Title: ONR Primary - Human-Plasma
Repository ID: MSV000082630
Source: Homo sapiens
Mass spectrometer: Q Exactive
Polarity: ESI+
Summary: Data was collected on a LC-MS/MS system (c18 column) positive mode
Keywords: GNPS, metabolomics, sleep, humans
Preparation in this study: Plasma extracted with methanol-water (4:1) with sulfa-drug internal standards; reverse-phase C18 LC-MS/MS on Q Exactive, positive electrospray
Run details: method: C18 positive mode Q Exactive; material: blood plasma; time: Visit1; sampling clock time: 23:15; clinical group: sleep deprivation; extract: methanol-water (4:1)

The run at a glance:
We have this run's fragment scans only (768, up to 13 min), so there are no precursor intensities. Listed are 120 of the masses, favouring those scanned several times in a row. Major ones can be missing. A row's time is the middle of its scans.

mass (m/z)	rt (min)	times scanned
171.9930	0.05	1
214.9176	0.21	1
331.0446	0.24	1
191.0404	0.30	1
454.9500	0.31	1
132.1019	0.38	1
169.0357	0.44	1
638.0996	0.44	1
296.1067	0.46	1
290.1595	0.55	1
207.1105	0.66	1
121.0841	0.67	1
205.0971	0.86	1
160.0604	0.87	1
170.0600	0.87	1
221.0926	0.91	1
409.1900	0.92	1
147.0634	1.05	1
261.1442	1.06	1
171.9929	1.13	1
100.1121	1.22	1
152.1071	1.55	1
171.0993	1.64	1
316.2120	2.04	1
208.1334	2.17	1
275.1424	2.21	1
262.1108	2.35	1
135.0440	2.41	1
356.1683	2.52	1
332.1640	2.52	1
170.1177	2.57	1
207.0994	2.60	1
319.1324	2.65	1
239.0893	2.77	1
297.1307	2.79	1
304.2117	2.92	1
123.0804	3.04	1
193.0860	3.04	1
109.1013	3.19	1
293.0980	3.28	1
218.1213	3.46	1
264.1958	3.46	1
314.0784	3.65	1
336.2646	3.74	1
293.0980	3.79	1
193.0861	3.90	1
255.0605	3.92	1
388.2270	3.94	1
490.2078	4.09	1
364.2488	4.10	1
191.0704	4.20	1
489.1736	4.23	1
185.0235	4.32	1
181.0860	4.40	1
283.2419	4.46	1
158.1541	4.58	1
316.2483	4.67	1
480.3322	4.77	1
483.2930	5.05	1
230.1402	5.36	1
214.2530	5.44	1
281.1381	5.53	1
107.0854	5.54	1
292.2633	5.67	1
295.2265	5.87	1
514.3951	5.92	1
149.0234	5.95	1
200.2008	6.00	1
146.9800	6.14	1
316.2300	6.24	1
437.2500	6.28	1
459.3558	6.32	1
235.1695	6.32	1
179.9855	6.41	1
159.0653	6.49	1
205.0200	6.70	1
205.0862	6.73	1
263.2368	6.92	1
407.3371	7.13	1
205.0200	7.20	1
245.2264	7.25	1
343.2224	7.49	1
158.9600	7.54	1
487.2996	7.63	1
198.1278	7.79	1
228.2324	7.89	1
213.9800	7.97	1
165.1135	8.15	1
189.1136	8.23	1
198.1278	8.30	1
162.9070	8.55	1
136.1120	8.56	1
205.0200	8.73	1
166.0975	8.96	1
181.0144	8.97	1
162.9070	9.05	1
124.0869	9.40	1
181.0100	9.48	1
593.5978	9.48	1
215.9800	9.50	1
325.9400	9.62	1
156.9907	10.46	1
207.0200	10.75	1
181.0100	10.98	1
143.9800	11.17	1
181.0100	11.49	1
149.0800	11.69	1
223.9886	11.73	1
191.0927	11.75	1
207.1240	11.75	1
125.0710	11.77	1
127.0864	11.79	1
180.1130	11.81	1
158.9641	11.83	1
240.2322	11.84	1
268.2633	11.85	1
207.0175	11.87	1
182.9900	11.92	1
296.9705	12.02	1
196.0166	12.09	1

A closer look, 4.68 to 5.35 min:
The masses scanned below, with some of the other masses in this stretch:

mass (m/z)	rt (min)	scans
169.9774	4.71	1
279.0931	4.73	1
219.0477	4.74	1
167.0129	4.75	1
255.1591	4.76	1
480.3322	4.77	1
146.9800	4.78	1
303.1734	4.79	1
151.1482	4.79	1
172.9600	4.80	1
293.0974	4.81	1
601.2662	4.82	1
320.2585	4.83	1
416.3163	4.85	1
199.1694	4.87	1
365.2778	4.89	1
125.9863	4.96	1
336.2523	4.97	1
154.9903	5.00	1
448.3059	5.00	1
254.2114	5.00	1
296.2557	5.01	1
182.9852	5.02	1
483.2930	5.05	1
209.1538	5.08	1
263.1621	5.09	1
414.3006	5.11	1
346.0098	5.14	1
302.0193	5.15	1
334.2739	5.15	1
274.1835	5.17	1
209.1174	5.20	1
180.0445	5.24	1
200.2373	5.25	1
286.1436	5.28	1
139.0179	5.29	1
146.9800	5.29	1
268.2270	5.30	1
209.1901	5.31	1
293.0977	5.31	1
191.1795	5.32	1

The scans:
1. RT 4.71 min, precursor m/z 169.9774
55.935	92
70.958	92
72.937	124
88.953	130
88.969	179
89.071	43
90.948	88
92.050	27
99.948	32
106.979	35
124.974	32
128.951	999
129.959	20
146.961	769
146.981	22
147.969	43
Reads as inorganic or metal-containing ion. Estimated probability 0.80.

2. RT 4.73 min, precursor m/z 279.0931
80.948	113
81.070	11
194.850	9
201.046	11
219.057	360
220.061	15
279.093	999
Best ion formula, uncertain: C18H16OP+.

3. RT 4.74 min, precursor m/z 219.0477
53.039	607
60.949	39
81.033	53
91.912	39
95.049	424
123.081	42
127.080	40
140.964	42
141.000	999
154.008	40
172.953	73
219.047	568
Diphenylsulfone, O=S(=O)(c1ccccc1)c1ccccc1; C12H10O2S, [M+H]+. No standard was run. Estimated probability 0.96. Class: Benzene and substituted derivatives.
Possible structures for C12H10O2S [M+H]+ (probability): Diphenylsulfone, O=S(=O)(c1ccccc1)c1ccccc1 (0.96); none of these (0.04)
Assigned peaks: 219.047 = precursor; 141.000 = C6H5O2S+ (piece *S(=O)(=O)c1ccccc1); 95.049 = C6H7O+ (C6H4OS lost); 81.033 = C5H5O+ (C7H6OS lost); 53.039 = C4H5+ (C8H6O2S lost)

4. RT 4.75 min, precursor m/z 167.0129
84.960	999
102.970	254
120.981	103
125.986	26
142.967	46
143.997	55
Likely calcium adduct ion: CaC5H7N2O2+. Estimated probability 0.86.

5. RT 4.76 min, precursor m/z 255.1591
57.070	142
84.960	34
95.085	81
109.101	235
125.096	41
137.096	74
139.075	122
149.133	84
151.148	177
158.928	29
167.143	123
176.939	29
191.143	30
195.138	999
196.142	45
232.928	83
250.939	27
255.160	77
C14H23O4+; most likely C14H22O4 as [M+H]+. No structure assigned. Estimated probability 0.90.
Assigned peaks: 255.160 = precursor; 195.138 = C12H19O2+ (C2H4O2 lost); 167.143 = C11H19O+ (C3H4O3 lost); 151.148 = C11H19+ (C3H4O4 lost); 149.133 = C11H17+ (C3H6O4 lost); 139.075 = C8H11O2+ (C6H12O2 lost); 137.096 = C9H13O+ (C5H10O3 lost); 125.096 = C8H13O+ (C6H10O3 lost); 109.101 = C8H13+ (C6H10O4 lost); 95.085 = C7H11+ (C7H12O4 lost); 57.070 = C4H9+ (C10H14O4 lost)

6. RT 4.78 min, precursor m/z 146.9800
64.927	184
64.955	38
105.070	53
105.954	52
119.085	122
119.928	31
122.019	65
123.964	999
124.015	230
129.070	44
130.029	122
Reads as inorganic or metal-containing ion. A better scan would help confirm this. Estimated probability 0.76.

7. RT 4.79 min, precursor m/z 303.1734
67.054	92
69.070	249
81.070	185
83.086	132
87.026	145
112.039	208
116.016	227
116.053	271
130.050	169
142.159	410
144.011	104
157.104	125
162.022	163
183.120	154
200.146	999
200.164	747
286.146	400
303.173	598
Likely 2-[(2-octyl-1,3-thiazolidine-4-carbonyl)amino]acetic acid, CCCCCCCCC1NC(C(=O)NCC(=O)O)CS1 or a close isomer (C14H26N2O3S, [M+H]+). Estimated probability 0.72. Class: Carboxylic acids and derivatives.
Assigned peaks: 303.173 = precursor; 286.146 = C14H24NO3S+ (NH3 lost); 200.164 = C11H22NO2+ (C3H5NOS lost); 200.146 = C11H22NS+ (C3H5NO3 lost); 183.120 = C11H19S+ (C3H8N2O3 lost); 162.022 = C5H8NO3S+ (C9H19N lost); 157.104 = C9H17S+ (C5H10N2O3 lost); 144.011 = C5H6NO2S+ (C9H21NO lost); 142.159 = C9H20N+ (C5H7NO3S lost); 130.050 = C5H8NO3+ (C9H19NS lost); 116.053 = C5H10NS+ (C9H17NO3 lost); 116.016 = C4H6NOS+ (C10H21NO2 lost); 112.039 = C5H6NO2+ (C9H21NOS lost); 87.026 = C4H7S+; 83.086 = C6H11+; 81.070 = C6H9+; 69.070 = C5H9+; 67.054 = C5H7+

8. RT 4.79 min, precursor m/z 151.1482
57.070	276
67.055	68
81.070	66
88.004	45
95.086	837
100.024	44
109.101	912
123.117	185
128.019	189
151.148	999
Composition C11H19+; not identified further. Estimated probability 1.00.
Assigned peaks: 151.148 = precursor; 123.117 = C9H15+ (C2H4 lost); 109.101 = C8H13+ (C3H6 lost); 95.086 = C7H11+ (C4H8 lost); 81.070 = C6H9+ (C5H10 lost); 67.055 = C5H7+ (C6H12 lost); 57.070 = C4H9+ (C7H10 lost)

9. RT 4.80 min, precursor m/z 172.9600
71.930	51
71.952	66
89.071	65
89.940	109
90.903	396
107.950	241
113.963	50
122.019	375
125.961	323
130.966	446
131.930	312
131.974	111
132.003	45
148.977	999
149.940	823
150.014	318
Reads as inorganic or metal-containing ion. Estimated probability 0.80.

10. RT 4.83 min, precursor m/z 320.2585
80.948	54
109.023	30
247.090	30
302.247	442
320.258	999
Composition C20H34NO2+; not identified further. Estimated probability 0.99.
Possible structures for C20H33NO2 [M+H]+ (probability): CC(O)C1CCC2C3CCC4NC(=O)CCC4(C)C3CCC12C (0.07); CC12CCCC1C1CCC3CC(=O)NC(CO)CC3(C)C1CC2 (0.03); CC1CC2C3CCC4N(C)C(=O)CC(O)C4(C)C3CCC2(C)C1 (0.03); none of these (0.87)
Assigned peaks: 320.258 = precursor; 302.247 = C20H32NO+ (H2O lost)

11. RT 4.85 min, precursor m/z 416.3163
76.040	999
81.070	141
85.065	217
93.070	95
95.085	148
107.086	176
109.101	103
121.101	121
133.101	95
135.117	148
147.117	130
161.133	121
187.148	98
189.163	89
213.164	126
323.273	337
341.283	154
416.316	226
Composition C26H42NO3+; not identified further. Estimated probability 1.00. Class: Steroids and steroid derivatives.
Assigned peaks: 416.316 = precursor; 341.283 = C24H37O+ (C2H5NO2 lost); 323.273 = C24H35+ (C2H7NO3 lost); 213.164 = C16H21+; 189.163 = C14H21+; 187.148 = C14H19+; 161.133 = C12H17+; 147.117 = C11H15+; 135.117 = C10H15+; 133.101 = C10H13+; 121.101 = C9H13+; 109.101 = C8H13+; 107.086 = C8H11+; 95.085 = C7H11+; 93.070 = C7H9+; 85.065 = C5H9O+; 81.070 = C6H9+; 76.040 = C2H6NO2+

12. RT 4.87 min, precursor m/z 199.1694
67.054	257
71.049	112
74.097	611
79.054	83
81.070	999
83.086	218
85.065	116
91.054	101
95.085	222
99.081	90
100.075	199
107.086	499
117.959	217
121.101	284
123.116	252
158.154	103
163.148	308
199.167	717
Precursor loses 2 H2O to 163.148. Small ions: 158.154 C9H20NO+, 123.116 C9H15+, 99.081 C6H11O+, 95.085 C7H11+, 85.065 C5H9O+, 83.086 C6H11+, 81.070 C6H9+, 71.049 C4H7O+, 67.054 C5H7+.

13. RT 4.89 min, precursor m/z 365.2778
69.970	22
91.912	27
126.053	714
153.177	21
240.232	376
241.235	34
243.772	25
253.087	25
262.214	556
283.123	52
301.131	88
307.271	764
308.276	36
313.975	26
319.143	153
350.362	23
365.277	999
[M+Na]+ of C19H38N2O3: Lauramidopropyl betaine, CCCCCCCCCCCC(=O)NCCC[N+](C)(C)CC(=O)[O-], or an isomer much like it. Estimated probability 0.92. Class: Carboxylic acids and derivatives.
Assigned peaks: 365.277 = precursor; 307.271 = C17H36N2NaO+ (C2H2O2 lost); 262.214 = C15H29NNaO+ (C4H9NO2 lost); 240.232 = C15H30NO+ (C4H8NNaO2 lost); 126.053 = C4H9NNaO2+

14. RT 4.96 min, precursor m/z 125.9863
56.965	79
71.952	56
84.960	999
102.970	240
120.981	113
Likely calcium adduct ion: CaC3H4NO2+. Estimated probability 0.65.

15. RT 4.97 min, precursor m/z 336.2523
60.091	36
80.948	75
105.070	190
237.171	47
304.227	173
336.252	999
Best ion formula, uncertain: C20H34NO3+. A better scan would help confirm this. Estimated probability 0.84.
Assigned peaks: 336.252 = precursor; 304.227 = C19H30NO2+ (CH4O lost); 237.171 = C14H23NO2+•; 105.070 = C8H9+

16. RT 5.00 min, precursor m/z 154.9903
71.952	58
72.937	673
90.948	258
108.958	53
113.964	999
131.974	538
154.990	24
Reads as inorganic or metal-containing ion. Estimated probability 0.80.

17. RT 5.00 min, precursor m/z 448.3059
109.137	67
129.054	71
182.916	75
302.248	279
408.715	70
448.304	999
Composition C26H42NO5+; not identified further. Estimated probability 0.95.
Assigned peaks: 448.304 = precursor; 302.248 = C20H32NO+ (C6H10O4 lost); 129.054 = C6H9O3+

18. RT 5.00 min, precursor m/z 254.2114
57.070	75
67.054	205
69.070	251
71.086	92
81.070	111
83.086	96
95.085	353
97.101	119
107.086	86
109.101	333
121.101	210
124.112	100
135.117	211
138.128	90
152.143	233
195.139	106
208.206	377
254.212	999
Composition C15H28NO2+; not identified further. Estimated probability 0.99.
Assigned peaks: 254.212 = precursor; 208.206 = C14H26N+ (CH2O2 lost); 195.139 = C12H19O2+ (C3H9N lost); 152.143 = C10H18N+ (C5H10O2 lost); 138.128 = C9H16N+ (C6H12O2 lost); 135.117 = C10H15+ (C5H13NO2 lost); 124.112 = C8H14N+ (C7H14O2 lost); 121.101 = C9H13+ (C6H15NO2 lost); 109.101 = C8H13+ (C7H15NO2 lost); 107.086 = C8H11+ (C7H17NO2 lost); 97.101 = C7H13+ (C8H15NO2 lost); 95.085 = C7H11+ (C8H17NO2 lost); 83.086 = C6H11+ (C9H17NO2 lost); 81.070 = C6H9+ (C9H19NO2 lost); 71.086 = C5H11+ (C10H17NO2 lost); 69.070 = C5H9+ (C10H19NO2 lost); 67.054 = C5H7+ (C10H21NO2 lost); 57.070 = C4H9+ (C11H19NO2 lost)

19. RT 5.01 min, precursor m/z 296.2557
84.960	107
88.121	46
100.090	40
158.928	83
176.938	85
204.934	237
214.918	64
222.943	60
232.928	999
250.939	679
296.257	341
Reads as inorganic or metal-containing ion. Estimated probability 0.80.

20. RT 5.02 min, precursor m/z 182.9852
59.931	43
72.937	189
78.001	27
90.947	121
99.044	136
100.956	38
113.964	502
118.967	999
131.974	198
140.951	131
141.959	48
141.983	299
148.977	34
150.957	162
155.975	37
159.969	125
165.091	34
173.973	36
Reads as inorganic or metal-containing ion. Estimated probability 0.80.

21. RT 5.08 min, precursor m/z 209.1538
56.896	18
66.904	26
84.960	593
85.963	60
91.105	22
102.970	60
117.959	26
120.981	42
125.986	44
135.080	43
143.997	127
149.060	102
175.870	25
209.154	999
Best ion formula, uncertain: C13H21O2+. A better scan would help confirm this.

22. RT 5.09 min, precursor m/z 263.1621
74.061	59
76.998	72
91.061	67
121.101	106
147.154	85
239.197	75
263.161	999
Best ion formula, uncertain: C14H24NaO3+. Another ion of the same compound would help confirm this.

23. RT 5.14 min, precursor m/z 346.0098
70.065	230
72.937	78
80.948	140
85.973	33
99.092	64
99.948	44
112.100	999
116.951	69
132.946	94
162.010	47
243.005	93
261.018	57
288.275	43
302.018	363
Small ions: 99.092 C5H11N2+, 70.065 C4H8N+. Often a marker: 70.065 (proline immonium); isomers are possible.

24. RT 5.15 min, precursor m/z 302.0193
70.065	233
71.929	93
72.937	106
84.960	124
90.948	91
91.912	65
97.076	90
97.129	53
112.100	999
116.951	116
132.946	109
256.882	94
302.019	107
Small ions: 97.076 C5H9N2+, 70.065 C4H8N+. Often a marker: 70.065 (proline immonium); isomers are possible.

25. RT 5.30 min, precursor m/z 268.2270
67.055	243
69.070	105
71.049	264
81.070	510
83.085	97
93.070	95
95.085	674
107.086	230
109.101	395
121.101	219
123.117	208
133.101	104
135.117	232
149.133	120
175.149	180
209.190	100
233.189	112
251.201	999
Composition C16H30NO2+; not identified further. Estimated probability 0.98.
Assigned peaks: 251.201 = C16H27O2+ (NH3 lost); 209.190 = C14H25O+ (C2H5NO lost); 175.149 = C13H19+; 149.133 = C11H17+ (C5H13NO2 lost); 135.117 = C10H15+ (C6H15NO2 lost); 133.101 = C10H13+; 123.117 = C9H15+ (C7H15NO2 lost); 121.101 = C9H13+ (C7H17NO2 lost); 109.101 = C8H13+ (C8H17NO2 lost); 107.086 = C8H11+ (C8H19NO2 lost); 95.085 = C7H11+ (C9H19NO2 lost); 93.070 = C7H9+ (C9H21NO2 lost); 83.085 = C6H11+ (C10H19NO2 lost); 81.070 = C6H9+ (C10H21NO2 lost); 71.049 = C4H7O+ (C12H23NO lost); 69.070 = C5H9+ (C11H21NO2 lost); 67.055 = C5H7+

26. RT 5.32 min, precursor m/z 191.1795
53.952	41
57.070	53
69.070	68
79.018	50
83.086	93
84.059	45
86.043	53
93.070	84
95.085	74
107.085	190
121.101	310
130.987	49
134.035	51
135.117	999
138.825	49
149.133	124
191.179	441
Composition C14H23+; not identified further. Estimated probability 1.00.
Assigned peaks: 191.179 = precursor; 149.133 = C11H17+ (C3H6 lost); 135.117 = C10H15+ (C4H8 lost); 121.101 = C9H13+ (C5H10 lost); 107.085 = C8H11+ (C6H12 lost); 95.085 = C7H11+ (C7H12 lost); 93.070 = C7H9+ (C7H14 lost); 83.086 = C6H11+ (C8H12 lost); 69.070 = C5H9+ (C9H14 lost); 57.070 = C4H9+ (C10H14 lost)

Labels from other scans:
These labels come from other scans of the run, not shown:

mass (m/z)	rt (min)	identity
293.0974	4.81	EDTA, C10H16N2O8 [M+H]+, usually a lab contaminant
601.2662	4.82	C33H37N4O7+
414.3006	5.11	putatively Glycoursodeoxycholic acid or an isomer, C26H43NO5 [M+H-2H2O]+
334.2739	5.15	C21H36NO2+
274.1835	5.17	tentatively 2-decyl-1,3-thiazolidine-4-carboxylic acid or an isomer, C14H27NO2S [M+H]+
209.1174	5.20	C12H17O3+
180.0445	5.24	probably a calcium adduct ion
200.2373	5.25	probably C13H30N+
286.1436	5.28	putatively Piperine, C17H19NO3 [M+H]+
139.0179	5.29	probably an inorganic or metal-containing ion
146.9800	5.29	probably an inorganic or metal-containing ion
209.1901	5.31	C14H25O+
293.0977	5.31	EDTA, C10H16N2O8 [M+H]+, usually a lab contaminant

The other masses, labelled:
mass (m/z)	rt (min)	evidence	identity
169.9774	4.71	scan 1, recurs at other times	probably an inorganic or metal-containing ion (perhaps background, or a peak's tail)
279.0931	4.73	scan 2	tentatively C18H16OP+
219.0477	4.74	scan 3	Diphenylsulfone, C12H10O2S [M+H]+, usually a lab contaminant
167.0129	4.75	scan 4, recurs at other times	probably a calcium adduct ion (perhaps background, or a peak's tail)
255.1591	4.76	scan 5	probably C14H22O4 [M+H]+
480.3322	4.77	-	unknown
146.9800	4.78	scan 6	probably an inorganic or metal-containing ion
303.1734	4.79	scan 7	likely 2-[(2-octyl-1,3-thiazolidine-4-carbonyl)amino]acetic acid or an isomer, C14H26N2O3S [M+H]+
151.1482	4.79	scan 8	C11H19+
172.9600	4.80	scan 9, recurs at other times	probably an inorganic or metal-containing ion (perhaps background, or a peak's tail)
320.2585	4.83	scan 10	C20H34NO2+
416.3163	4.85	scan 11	C26H42NO3+
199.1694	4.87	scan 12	unknown
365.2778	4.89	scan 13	Lauramidopropyl betaine or an isomer, C19H38N2O3 [M+Na]+, usually a lab contaminant
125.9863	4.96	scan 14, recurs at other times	probably a calcium adduct ion (perhaps background, or a peak's tail)
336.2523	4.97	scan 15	tentatively C20H34NO3+
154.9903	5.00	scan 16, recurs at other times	probably an inorganic or metal-containing ion (perhaps background, or a peak's tail)
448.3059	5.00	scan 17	C26H42NO5+
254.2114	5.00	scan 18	C15H28NO2+
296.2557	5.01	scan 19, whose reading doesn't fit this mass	unknown
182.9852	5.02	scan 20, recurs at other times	probably an inorganic or metal-containing ion (perhaps background, or a peak's tail)
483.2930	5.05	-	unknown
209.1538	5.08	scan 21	tentatively C13H21O2+
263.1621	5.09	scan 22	tentatively C14H24NaO3+
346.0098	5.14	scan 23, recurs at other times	unknown (perhaps background, or a peak's tail)
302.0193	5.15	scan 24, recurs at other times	unknown (perhaps background, or a peak's tail)
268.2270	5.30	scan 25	C16H30NO2+
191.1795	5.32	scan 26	C14H23+